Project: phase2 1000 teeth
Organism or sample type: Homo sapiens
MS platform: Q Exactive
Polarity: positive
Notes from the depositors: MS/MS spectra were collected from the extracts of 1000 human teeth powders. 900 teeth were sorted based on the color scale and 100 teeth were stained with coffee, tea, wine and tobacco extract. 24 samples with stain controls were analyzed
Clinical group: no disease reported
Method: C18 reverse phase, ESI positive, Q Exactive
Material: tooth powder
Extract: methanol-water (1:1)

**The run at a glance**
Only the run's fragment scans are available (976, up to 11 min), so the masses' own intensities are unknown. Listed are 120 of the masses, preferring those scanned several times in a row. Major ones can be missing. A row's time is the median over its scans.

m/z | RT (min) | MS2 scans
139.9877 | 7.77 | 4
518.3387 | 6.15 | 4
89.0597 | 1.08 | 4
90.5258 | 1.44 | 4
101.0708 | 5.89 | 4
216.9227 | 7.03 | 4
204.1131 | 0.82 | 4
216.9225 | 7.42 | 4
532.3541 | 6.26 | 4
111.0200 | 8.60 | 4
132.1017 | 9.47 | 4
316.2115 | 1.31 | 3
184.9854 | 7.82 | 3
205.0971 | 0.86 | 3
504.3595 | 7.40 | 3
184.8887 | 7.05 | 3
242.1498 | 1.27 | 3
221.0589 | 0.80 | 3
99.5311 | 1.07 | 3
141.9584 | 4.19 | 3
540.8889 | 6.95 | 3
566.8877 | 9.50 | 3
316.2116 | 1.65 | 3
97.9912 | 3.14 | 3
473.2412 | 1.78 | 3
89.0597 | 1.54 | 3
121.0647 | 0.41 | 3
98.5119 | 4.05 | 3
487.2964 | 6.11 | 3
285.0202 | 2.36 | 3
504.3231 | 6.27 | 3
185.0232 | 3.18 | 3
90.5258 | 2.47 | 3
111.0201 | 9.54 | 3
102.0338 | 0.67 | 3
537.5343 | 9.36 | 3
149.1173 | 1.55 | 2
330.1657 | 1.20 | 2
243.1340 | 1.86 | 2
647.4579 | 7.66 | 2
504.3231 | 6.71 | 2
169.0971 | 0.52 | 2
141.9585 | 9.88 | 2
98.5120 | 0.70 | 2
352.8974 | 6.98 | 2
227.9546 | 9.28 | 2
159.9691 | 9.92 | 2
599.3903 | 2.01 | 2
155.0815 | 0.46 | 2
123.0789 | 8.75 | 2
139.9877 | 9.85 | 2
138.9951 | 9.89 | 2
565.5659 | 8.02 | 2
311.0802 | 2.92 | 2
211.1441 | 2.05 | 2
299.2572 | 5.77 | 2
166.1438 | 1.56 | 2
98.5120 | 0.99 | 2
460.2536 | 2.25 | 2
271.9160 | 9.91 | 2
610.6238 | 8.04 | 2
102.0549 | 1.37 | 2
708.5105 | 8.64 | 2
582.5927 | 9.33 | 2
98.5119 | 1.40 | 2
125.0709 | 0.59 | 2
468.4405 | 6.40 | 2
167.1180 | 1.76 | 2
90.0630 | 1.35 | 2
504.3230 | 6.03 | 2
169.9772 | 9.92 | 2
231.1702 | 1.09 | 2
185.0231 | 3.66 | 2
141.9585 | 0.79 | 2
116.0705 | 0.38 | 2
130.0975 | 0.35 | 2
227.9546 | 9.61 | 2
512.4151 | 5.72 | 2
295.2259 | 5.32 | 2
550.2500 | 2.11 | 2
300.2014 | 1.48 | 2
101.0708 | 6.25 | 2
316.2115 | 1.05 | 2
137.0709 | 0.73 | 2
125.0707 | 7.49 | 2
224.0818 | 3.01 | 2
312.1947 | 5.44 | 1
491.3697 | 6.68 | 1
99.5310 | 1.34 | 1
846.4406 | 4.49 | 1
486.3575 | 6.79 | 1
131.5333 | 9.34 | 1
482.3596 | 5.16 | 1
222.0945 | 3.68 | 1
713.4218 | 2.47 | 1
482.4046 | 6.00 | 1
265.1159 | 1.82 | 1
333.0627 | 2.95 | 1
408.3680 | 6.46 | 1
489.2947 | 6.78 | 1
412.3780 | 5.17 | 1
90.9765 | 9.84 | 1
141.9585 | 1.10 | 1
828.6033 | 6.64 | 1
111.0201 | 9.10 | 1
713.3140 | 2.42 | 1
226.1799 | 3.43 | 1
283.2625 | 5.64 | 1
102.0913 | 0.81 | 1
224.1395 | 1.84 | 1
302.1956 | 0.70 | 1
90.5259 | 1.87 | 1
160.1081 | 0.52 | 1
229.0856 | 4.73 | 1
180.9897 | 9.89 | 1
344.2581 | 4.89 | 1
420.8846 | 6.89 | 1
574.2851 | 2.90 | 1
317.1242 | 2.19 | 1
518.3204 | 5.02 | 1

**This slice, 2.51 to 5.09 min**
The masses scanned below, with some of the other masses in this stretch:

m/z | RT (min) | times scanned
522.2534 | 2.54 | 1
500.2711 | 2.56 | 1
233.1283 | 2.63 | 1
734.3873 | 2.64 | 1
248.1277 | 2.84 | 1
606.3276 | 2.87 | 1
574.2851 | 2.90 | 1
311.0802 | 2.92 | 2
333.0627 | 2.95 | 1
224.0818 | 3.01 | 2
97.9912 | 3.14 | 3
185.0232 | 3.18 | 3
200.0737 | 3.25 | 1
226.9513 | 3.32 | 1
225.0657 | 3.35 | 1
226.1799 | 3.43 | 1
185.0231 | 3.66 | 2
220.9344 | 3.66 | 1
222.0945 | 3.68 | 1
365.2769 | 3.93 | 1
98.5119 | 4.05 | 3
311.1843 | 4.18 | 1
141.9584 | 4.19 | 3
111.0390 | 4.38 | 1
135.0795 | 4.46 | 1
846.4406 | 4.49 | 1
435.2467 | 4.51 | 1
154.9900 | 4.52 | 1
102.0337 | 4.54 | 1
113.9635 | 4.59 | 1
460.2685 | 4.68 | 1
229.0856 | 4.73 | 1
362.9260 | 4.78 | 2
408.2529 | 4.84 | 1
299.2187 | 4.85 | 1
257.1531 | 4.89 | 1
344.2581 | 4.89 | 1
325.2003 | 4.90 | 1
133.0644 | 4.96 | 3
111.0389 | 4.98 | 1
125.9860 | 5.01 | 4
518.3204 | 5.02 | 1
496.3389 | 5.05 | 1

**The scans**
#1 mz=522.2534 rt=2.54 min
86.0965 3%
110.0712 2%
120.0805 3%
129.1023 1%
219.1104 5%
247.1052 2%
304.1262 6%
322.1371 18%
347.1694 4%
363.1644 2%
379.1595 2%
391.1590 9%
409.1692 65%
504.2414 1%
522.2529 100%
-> Ion formula probably C22H37N5NaO8+. Confidence 0.75.

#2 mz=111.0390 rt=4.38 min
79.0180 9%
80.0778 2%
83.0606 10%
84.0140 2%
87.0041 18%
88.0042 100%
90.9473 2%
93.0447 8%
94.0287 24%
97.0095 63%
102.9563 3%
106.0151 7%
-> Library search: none. No confident formula.

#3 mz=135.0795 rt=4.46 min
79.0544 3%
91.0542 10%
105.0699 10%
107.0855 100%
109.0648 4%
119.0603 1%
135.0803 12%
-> C9H11O+; most likely C9H10O as [M+H]+. No structure assigned. Confidence 0.88. Class: Benzene and substituted derivatives.
Chance of each structure for C9H10O [M+H]+:
  3,4-Dimethylbenzaldehyde, Cc1ccc(C=O)cc1C, p=0.15
  2,4-Dimethylbenzaldehyde, Cc1ccc(C=O)c(C)c1, p=0.07
  3,5-Dimethylbenzaldehyde, Cc1cc(C)cc(C=O)c1, p=0.04
  not listed, p=0.74

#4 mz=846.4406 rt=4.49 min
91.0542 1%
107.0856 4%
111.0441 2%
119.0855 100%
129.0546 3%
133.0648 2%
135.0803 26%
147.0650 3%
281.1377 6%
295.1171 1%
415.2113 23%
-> Ion formula probably C48H64NO12+. This ion alone may not settle the call. Confidence 0.67.

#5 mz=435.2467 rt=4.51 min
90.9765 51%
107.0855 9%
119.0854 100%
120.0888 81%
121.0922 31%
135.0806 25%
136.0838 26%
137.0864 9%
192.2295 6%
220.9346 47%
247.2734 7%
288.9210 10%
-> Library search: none. No confident formula. Small ions: 135.0806 C9H11O+, 119.0854 C9H11+, 107.0855 C8H11+.

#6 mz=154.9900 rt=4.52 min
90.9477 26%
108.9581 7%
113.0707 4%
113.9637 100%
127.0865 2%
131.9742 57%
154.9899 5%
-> Likely inorganic or metal-containing ion. Confidence 0.80.

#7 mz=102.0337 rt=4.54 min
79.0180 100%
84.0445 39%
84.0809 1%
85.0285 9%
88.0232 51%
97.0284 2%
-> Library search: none. No confident formula.

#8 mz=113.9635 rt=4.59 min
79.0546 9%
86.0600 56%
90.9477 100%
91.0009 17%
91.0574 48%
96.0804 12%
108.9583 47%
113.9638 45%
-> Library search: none. No confident formula.

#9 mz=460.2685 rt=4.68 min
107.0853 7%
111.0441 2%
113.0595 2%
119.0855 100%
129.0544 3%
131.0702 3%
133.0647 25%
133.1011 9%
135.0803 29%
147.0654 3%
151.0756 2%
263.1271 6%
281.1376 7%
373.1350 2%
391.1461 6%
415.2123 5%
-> C26H38NO6+; most likely C26H34O6 as [M+NH4]+. No structure assigned. This scan alone may not settle the call. Confidence 0.76.

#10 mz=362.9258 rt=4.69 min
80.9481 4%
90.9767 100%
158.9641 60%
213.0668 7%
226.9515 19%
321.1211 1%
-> Likely salt cluster ion. Confidence 0.80.

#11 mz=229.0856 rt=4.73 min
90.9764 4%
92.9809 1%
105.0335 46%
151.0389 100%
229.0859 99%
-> [M+H]+ of C14H12O3; a weak lead is oxybenzone, COc1ccc(C(=O)c2ccccc2)c(O)c1 or something close to it. Confidence 0.52.
Chance of each structure for C14H12O3 [M+H]+:
  oxybenzone, COc1ccc(C(=O)c2ccccc2)c(O)c1, p=0.48
  (2-hydroxy-5-methoxyphenyl)-phenylmethanone, COc1ccc(O)c(C(=O)c2ccccc2)c1, p=0.07
  (4-hydroxy-3-methoxyphenyl)-phenylmethanone, COc1cc(C(=O)c2ccccc2)ccc1O, p=0.04
  not listed, p=0.41

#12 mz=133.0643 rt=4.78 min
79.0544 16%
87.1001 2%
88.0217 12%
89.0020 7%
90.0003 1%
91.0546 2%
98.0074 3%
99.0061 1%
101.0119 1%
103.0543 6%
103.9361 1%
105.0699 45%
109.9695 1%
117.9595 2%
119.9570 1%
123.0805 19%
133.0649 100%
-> C9H9O+; most likely C9H10O2 as [M+H-H2O]+. No structure assigned. Confidence 0.92. Class: Benzene and substituted derivatives. This scan alone may not settle the call.
Chance of each structure for C9H10O2 [M+H-H2O]+:
  3,5-dimethylbenzoic acid, Cc1cc(C)cc(C(=O)O)c1, p=0.33
  4-ethylbenzoic-acid, CCc1ccc(C(=O)O)cc1, p=0.10
  3,4-Dimethylbenzoic acid, Cc1ccc(C(=O)O)cc1C, p=0.10
  not listed, p=0.47

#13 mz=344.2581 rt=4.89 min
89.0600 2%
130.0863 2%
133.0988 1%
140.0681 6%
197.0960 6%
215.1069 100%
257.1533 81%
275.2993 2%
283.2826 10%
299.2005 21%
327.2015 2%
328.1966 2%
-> Ion formula probably C22H34NO2+. Confidence 0.81.

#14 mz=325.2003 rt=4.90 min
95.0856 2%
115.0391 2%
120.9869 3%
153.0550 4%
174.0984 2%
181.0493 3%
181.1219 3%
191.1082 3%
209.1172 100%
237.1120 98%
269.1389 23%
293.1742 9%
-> C18H29O5+; most likely C18H28O5 as [M+H]+. No structure assigned. Confidence 0.84.

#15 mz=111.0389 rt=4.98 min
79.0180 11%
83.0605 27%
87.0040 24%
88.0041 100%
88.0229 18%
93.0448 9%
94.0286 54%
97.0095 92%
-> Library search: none. No confident formula.

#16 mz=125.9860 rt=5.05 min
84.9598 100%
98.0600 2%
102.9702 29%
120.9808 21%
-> Probably not a sample metabolite as such: calcium adduct ion, CaC3H4NO2+. Confidence 0.65.

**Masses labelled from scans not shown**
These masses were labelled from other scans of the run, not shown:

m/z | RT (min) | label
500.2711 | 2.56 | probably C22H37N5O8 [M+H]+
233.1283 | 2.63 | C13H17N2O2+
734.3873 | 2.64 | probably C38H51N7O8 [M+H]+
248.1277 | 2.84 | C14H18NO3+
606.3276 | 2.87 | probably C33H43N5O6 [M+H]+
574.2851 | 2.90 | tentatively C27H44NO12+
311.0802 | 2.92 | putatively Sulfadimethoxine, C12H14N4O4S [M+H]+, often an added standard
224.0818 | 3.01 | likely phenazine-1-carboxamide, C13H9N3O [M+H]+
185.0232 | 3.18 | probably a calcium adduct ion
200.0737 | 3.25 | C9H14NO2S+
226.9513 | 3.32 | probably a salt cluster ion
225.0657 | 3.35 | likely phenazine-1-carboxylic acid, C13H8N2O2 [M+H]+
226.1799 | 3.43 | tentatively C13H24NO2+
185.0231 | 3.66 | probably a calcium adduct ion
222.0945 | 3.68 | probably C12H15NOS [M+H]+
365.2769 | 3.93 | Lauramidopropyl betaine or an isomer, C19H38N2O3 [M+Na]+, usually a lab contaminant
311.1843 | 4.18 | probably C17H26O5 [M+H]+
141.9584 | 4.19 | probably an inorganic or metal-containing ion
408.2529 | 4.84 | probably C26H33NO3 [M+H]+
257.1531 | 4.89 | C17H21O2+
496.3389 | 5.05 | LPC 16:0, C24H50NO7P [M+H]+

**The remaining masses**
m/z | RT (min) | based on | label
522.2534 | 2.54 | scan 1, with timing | probably [M+Na]+ of the molecule that gives 500.2711 (C22H37N5O8)
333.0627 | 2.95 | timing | probably [M+Na]+ of the molecule that gives 311.0802 (putatively Sulfadimethoxine), often an added standard
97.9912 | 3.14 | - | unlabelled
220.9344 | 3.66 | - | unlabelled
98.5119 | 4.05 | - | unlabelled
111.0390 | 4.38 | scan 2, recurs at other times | unlabelled (perhaps background, or a peak's tail)
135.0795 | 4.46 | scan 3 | probably C9H10O [M+H]+
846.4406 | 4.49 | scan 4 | tentatively C48H64NO12+
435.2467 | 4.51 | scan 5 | unlabelled
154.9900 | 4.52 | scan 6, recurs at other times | probably an inorganic or metal-containing ion (perhaps background, or a peak's tail)
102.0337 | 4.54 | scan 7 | unlabelled
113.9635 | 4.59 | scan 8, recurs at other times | unlabelled (perhaps background, or a peak's tail)
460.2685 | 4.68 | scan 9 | probably C26H34O6 [M+NH4]+
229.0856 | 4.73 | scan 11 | tentatively oxybenzone or an isomer, C14H12O3 [M+H]+
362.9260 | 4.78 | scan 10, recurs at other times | probably a salt cluster ion (perhaps background, or a peak's tail)
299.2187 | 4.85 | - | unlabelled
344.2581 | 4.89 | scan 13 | tentatively C22H34NO2+
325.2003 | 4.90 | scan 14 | probably C18H28O5 [M+H]+
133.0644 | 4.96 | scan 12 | probably C9H10O2 [M+H-H2O]+
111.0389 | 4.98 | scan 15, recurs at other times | unlabelled (perhaps background, or a peak's tail)
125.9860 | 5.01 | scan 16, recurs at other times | probably a calcium adduct ion (perhaps background, or a peak's tail)
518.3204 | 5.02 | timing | probably [M+Na]+ of the molecule that gives 496.3389 (LPC 16:0)

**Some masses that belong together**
- At 2.56 min, 2 masses probably come from one molecule, C22H37N5O8: 500.2711 [M+H]+ and 522.2534 [M+Na]+.
- At 2.92 min, 2 masses probably come from one molecule, putatively Sulfadimethoxine (C12H14N4O4S), often an added standard: 311.0802 [M+H]+ and 333.0627 [M+Na]+.
- At 5.05 min, 2 masses probably come from one molecule, LPC 16:0 (C24H50NO7P): 496.3389 [M+H]+ and 518.3204 [M+Na]+.